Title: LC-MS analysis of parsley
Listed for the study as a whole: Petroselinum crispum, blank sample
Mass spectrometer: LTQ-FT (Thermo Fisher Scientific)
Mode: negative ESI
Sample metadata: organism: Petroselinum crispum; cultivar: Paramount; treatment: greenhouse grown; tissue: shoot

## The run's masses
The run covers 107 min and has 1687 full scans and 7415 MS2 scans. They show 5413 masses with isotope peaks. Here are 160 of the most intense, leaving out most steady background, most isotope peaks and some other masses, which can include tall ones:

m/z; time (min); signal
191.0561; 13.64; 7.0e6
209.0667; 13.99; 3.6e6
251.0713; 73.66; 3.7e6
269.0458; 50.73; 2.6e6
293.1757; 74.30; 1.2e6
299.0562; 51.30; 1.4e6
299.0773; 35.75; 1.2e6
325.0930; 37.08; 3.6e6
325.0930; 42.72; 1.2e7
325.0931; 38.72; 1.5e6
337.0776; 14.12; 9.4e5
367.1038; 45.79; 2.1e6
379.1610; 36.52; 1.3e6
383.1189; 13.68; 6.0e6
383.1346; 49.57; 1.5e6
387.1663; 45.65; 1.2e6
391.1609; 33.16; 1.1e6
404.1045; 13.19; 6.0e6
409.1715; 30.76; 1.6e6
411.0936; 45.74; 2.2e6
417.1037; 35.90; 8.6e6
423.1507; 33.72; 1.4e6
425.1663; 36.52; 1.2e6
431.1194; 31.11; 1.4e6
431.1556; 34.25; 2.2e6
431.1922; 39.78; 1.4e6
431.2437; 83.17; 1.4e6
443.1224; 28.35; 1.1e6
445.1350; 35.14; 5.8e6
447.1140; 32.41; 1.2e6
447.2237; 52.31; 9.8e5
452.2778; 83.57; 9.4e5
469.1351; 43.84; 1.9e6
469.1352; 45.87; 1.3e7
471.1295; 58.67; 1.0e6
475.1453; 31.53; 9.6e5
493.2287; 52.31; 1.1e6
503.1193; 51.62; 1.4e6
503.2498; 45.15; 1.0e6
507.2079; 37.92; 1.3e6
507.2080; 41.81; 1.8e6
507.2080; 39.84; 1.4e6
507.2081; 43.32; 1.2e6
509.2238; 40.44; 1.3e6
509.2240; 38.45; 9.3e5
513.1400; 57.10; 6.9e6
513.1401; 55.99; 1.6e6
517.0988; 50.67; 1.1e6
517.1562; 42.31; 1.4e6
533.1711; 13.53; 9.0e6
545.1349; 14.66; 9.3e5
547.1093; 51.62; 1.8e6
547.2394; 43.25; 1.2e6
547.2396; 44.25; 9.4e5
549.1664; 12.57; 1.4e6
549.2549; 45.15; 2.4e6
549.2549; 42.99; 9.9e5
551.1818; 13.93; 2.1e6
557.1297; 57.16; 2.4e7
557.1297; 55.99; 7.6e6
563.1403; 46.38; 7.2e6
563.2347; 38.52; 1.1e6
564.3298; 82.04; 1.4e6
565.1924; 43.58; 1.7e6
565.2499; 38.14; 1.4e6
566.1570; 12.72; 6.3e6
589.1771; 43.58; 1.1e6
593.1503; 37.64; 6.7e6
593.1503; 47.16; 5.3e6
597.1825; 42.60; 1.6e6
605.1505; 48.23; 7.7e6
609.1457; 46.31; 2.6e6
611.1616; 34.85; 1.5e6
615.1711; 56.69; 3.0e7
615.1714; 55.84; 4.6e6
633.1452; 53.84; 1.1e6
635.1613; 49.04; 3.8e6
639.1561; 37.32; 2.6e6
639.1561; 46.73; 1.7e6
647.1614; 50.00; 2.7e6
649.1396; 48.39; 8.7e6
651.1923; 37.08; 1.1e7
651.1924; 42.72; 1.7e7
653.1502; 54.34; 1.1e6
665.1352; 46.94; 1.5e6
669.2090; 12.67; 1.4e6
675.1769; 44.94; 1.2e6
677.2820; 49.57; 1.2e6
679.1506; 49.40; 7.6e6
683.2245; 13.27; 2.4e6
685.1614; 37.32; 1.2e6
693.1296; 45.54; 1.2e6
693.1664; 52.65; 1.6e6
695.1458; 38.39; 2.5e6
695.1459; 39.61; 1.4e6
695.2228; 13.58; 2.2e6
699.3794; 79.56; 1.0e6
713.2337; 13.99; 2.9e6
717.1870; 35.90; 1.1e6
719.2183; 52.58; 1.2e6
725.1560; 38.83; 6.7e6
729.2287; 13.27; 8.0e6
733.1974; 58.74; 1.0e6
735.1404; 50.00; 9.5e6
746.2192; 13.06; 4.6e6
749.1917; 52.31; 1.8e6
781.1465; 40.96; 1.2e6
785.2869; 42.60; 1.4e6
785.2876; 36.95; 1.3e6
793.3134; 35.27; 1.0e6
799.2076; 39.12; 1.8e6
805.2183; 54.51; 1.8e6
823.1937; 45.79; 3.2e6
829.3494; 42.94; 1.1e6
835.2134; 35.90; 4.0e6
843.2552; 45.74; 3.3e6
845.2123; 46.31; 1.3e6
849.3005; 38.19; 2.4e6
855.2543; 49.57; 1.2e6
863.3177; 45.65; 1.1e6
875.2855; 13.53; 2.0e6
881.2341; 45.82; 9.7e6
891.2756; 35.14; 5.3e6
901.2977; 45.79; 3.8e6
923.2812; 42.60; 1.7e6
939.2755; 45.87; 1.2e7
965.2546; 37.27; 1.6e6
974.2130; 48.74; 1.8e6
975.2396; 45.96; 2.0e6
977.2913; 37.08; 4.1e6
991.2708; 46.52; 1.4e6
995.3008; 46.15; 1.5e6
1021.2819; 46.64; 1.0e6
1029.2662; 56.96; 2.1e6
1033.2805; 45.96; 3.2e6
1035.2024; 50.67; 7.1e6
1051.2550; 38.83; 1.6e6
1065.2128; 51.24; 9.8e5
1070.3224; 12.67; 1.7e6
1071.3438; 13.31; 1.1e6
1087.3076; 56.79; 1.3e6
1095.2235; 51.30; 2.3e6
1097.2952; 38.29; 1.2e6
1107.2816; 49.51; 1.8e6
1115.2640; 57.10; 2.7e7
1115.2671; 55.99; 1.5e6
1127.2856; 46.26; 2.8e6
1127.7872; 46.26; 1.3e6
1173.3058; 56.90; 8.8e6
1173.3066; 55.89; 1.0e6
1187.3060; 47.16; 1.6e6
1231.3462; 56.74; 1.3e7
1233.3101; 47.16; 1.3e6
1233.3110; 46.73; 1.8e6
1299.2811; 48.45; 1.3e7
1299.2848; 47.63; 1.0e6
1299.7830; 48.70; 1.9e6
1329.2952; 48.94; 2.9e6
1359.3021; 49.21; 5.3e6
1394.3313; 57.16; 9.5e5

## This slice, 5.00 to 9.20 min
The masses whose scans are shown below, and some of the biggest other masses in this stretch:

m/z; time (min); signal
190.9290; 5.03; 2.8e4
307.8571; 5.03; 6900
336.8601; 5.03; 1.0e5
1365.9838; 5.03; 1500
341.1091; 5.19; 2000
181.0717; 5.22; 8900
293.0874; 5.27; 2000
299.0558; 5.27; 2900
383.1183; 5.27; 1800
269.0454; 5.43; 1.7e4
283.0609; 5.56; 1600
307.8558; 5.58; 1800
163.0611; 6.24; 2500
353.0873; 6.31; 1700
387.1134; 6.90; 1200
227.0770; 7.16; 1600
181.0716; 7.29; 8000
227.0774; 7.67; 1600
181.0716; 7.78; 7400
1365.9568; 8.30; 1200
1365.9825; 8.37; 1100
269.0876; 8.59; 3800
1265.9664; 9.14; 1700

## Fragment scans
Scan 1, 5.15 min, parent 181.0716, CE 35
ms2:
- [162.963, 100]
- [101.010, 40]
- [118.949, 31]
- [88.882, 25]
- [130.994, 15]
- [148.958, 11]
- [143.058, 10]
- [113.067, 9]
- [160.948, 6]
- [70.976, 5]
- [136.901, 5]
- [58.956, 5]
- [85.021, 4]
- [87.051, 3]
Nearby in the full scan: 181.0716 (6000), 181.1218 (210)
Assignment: Best ion formula, uncertain: C6H13O6-. Much of the strong signal is not assigned to this ion.

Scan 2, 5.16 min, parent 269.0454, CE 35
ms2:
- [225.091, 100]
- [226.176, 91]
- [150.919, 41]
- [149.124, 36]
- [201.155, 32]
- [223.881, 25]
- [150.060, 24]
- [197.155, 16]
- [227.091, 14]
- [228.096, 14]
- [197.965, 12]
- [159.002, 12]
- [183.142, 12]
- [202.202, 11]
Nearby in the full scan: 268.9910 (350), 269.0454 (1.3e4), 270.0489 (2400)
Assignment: Best ion formula, uncertain: C15H9O5-. This scan alone may not settle the call. Much of the strong signal is not assigned to this ion.

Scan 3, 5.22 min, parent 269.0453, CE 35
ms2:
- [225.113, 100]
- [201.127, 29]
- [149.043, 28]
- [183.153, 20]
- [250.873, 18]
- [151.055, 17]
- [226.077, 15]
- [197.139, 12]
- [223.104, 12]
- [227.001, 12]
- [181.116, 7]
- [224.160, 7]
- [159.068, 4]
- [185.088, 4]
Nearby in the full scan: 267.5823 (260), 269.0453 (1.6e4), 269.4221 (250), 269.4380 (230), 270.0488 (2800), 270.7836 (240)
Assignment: Best ion formula, uncertain: C15H9O5-. Much of the strong signal is not assigned to this ion.

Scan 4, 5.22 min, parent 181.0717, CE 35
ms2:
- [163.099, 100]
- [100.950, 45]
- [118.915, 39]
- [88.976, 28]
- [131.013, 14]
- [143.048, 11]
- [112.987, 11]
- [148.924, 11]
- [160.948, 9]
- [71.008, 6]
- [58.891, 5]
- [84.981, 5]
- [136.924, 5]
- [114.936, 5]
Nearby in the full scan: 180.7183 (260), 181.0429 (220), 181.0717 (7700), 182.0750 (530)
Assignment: Best ion formula, uncertain: C6H13O6-. Much of the strong signal is not assigned to this ion.

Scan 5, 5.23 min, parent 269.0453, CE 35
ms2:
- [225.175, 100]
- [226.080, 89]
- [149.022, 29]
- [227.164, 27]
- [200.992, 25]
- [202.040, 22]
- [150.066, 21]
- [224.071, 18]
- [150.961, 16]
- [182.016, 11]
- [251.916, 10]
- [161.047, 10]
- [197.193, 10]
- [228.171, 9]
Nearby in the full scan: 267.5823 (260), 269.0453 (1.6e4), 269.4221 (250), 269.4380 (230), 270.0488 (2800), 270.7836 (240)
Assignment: Best ion formula, uncertain: C15H9O5-. This scan alone may not settle the call. Much of the strong signal is not assigned to this ion.

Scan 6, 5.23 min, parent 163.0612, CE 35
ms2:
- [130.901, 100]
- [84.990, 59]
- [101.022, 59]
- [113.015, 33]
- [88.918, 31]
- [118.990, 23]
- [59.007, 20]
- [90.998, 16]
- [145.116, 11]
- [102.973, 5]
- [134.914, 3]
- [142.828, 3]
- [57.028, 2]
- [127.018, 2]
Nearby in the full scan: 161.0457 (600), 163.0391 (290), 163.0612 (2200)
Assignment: Best ion formula, uncertain: C6H11O5-. Much of the strong signal is not assigned to this ion.

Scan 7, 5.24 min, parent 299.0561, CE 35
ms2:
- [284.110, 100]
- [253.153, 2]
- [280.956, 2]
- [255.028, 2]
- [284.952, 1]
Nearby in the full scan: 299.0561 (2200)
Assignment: Best ion formula, uncertain: C16H11O6-. Much of the strong signal is not assigned to this ion.

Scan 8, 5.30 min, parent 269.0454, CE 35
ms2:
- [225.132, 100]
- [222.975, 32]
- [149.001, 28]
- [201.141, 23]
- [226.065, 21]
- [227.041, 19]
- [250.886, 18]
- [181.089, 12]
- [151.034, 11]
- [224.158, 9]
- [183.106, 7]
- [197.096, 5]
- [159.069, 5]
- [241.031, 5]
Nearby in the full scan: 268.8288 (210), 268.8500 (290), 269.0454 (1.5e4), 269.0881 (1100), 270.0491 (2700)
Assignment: Best ion formula, uncertain: C15H9O5-. This scan alone may not settle the call. Much of the strong signal is not assigned to this ion.

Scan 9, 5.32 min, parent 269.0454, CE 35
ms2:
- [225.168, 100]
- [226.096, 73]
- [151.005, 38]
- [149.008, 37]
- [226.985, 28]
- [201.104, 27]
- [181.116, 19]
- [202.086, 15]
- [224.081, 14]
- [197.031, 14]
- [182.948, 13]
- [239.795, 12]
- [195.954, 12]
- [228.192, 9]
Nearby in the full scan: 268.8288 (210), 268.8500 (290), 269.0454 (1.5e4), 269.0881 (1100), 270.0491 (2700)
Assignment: Best ion formula, uncertain: C15H9O5-. This scan alone may not settle the call. Much of the strong signal is not assigned to this ion.

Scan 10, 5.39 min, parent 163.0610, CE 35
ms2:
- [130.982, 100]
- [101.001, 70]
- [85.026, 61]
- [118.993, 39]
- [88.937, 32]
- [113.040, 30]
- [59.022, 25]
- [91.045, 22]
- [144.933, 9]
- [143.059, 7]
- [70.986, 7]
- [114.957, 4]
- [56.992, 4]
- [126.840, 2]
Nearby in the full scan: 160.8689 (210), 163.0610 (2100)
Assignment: Best ion formula, uncertain: C6H11O5-. Much of the strong signal is not assigned to this ion.

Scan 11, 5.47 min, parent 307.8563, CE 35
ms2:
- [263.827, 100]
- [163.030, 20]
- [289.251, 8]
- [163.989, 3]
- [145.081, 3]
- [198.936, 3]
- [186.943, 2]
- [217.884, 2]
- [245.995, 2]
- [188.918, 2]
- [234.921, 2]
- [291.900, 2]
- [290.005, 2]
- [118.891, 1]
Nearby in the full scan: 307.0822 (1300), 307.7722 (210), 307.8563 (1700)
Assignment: Ion formula C7H4Br2NO3-; adduct and structure open. This scan alone may not settle the call. Much of the strong signal is not assigned to this ion.

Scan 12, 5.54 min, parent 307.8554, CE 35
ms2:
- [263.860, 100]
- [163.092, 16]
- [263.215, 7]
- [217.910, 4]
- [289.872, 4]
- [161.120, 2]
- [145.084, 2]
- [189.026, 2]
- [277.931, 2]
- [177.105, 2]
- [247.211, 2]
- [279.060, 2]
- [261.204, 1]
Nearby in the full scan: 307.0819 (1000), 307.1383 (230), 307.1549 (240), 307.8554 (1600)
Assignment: Best ion formula, uncertain: C7H4Br2NO3-. This scan alone may not settle the call. Much of the strong signal is not assigned to this ion.

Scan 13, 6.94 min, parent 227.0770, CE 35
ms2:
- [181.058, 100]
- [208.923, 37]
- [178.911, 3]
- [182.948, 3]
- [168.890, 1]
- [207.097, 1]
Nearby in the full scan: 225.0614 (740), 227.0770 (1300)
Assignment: Best ion formula, uncertain: C7H15O8-. This scan alone may not settle the call. Much of the strong signal is not assigned to this ion.

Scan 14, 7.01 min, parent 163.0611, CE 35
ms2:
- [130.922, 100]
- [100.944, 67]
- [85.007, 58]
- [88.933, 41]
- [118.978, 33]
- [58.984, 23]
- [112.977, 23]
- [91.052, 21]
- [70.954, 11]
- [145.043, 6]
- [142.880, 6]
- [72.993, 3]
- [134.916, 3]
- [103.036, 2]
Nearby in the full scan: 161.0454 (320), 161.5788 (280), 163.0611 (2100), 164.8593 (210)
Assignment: Best ion formula, uncertain: C6H11O5-. Much of the strong signal is not assigned to this ion.

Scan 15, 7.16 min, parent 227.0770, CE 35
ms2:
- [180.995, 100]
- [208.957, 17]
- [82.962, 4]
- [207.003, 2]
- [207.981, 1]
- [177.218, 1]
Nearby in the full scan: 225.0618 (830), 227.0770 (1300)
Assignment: Best ion formula, uncertain: C7H15O8-. This scan alone may not settle the call. Much of the strong signal is not assigned to this ion.

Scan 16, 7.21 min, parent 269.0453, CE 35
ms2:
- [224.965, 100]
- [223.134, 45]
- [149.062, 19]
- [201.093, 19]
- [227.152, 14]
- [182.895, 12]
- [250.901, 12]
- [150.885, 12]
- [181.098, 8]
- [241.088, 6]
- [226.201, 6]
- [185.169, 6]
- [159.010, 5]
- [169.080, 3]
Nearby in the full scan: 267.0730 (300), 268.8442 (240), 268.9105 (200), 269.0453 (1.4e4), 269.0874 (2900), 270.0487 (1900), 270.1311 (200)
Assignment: Best ion formula, uncertain: C15H9O5-. Much of the strong signal is not assigned to this ion.

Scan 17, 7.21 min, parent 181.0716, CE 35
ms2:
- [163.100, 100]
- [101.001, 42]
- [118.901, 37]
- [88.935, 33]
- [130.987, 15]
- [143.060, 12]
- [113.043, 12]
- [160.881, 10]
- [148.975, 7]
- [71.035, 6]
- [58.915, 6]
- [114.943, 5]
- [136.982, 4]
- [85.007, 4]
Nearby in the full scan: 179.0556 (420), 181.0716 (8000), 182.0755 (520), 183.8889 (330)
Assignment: Best ion formula, uncertain: C6H13O6-. Much of the strong signal is not assigned to this ion.

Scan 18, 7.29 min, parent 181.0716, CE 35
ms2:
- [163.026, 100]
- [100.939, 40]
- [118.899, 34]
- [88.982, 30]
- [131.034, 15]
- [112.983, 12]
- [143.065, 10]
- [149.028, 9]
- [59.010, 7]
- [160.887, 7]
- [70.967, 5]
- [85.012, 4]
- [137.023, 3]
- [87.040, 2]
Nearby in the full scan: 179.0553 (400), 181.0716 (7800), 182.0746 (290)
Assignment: Best ion formula, uncertain: C6H13O6-. Much of the strong signal is not assigned to this ion.

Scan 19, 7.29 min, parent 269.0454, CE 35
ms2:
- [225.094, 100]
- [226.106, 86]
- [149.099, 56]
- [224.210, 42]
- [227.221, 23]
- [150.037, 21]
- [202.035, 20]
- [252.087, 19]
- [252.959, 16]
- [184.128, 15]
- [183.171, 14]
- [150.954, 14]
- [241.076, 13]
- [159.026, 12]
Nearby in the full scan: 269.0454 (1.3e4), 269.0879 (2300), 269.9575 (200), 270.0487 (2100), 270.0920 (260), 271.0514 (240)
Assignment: Best ion formula, uncertain: C15H9O5-. Much of the strong signal is not assigned to this ion.

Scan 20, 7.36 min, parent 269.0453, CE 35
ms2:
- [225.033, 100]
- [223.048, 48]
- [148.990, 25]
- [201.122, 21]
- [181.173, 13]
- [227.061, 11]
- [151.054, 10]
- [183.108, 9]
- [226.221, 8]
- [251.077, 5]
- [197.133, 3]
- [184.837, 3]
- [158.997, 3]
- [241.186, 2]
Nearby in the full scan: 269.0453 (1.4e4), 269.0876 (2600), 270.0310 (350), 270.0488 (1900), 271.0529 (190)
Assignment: Best ion formula, uncertain: C15H9O5-. This scan alone may not settle the call. Much of the strong signal is not assigned to this ion.

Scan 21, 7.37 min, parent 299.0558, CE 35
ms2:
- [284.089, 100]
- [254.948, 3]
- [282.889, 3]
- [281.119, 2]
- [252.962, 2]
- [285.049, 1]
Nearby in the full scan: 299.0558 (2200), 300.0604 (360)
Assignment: Best ion formula, uncertain: C16H11O6-. Much of the strong signal is not assigned to this ion.

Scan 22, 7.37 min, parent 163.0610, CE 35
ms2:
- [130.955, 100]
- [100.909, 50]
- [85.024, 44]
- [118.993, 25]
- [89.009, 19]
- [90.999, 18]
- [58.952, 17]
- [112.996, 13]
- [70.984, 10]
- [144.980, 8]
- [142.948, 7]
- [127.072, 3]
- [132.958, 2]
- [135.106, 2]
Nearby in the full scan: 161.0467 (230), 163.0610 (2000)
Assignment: Best ion formula, uncertain: C6H11O5-. Much of the strong signal is not assigned to this ion.

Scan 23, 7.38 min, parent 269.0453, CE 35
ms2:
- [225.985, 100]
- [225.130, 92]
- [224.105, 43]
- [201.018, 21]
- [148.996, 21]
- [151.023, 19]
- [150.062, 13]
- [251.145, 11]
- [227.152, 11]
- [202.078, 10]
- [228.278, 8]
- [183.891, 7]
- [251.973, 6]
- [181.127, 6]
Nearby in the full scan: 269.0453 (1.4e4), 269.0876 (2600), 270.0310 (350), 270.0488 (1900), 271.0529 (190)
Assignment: Best ion formula, uncertain: C15H9O5-. This scan alone may not settle the call. Much of the strong signal is not assigned to this ion.

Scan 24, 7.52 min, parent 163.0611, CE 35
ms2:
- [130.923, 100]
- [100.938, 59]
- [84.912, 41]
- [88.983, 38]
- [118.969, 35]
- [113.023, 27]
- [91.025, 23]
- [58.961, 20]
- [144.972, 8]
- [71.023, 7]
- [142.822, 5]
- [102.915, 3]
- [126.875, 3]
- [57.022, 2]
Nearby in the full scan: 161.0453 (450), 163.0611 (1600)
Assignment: Best ion formula, uncertain: C6H11O5-. Much of the strong signal is not assigned to this ion.

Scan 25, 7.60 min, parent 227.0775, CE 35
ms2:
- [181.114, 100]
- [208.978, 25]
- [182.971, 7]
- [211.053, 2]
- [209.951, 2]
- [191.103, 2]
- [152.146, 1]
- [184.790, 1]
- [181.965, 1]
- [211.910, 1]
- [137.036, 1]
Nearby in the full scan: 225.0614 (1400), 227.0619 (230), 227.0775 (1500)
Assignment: Best ion formula, uncertain: C7H15O8-. Another ion of the same compound would help confirm this. Much of the strong signal is not assigned to this ion.

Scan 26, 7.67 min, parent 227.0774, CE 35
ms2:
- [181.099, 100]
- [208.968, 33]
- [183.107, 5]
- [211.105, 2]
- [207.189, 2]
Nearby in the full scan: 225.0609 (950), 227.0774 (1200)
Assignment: Best ion formula, uncertain: C7H15O8-. Another ion of the same compound would help confirm this. Much of the strong signal is not assigned to this ion.

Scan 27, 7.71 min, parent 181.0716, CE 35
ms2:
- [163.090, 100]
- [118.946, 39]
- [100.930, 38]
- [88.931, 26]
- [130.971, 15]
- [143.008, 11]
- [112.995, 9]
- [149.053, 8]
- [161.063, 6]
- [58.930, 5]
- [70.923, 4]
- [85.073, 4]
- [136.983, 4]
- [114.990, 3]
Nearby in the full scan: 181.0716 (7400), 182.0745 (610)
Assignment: Best ion formula, uncertain: C6H13O6-. This scan alone may not settle the call. Much of the strong signal is not assigned to this ion.

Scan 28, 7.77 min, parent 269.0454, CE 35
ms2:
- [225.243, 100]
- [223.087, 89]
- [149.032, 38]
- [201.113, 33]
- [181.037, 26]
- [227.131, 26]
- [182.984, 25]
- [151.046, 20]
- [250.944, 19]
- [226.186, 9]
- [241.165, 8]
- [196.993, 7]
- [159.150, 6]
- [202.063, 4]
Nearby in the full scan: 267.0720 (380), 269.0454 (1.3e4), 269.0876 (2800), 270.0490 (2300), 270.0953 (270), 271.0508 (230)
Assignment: Best ion formula, uncertain: C15H9O5-. This scan alone may not settle the call. Much of the strong signal is not assigned to this ion.

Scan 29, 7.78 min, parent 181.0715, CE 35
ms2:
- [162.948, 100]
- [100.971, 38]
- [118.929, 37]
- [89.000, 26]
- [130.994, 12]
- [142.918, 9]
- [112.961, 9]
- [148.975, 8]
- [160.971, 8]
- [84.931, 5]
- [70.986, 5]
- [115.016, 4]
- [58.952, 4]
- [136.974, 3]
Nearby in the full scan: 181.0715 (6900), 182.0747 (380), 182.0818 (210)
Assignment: Best ion formula, uncertain: C6H13O6-. Much of the strong signal is not assigned to this ion.

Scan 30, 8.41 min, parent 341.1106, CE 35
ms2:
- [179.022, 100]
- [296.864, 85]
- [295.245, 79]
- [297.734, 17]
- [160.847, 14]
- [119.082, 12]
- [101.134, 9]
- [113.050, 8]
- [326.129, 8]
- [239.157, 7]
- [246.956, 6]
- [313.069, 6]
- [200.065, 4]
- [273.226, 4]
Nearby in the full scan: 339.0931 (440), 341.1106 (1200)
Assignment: No confident formula. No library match.

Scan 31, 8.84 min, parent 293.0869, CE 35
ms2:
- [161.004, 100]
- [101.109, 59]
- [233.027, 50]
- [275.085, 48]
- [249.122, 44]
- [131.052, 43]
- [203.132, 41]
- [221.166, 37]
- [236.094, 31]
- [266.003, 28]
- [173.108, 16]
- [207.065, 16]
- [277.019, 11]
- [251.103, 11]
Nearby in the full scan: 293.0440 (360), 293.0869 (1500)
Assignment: No confident formula. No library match.

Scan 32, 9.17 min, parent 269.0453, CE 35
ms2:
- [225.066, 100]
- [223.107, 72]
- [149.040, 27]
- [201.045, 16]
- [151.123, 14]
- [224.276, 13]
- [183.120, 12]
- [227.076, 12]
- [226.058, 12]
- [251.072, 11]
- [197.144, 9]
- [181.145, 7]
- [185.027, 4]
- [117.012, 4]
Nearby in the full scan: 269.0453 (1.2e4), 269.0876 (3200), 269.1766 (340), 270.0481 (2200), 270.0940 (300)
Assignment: Best ion formula, uncertain: C15H9O5-. This scan alone may not settle the call. Much of the strong signal is not assigned to this ion.

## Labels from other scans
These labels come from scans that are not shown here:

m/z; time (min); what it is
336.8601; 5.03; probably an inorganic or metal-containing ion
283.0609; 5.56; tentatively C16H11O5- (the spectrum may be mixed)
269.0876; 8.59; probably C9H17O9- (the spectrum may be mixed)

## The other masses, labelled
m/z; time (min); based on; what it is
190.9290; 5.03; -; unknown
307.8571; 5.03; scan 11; probably C7H4Br2NO3- (the spectrum may be mixed)
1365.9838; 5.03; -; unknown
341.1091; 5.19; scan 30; unknown
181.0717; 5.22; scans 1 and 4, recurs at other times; tentatively C6H13O6- (the spectrum may be mixed) (perhaps background, or a peak's tail)
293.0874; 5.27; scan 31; unknown
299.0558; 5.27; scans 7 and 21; tentatively C16H11O6- (the spectrum may be mixed)
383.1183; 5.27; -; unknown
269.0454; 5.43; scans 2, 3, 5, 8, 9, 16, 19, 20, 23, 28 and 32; tentatively C15H9O5- (the spectrum may be mixed)
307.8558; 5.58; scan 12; tentatively C7H4Br2NO3- (the spectrum may be mixed)
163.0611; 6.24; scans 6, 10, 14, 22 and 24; tentatively C6H11O5- (the spectrum may be mixed)
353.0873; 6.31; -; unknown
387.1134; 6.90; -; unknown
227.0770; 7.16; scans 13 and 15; tentatively C7H15O8- (the spectrum may be mixed)
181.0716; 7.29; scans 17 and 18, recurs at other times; tentatively C6H13O6- (the spectrum may be mixed) (perhaps background, or a peak's tail)
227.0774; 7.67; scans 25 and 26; tentatively C7H15O8- (the spectrum may be mixed)
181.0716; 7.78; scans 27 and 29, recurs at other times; tentatively C6H13O6- (the spectrum may be mixed) (perhaps background, or a peak's tail)
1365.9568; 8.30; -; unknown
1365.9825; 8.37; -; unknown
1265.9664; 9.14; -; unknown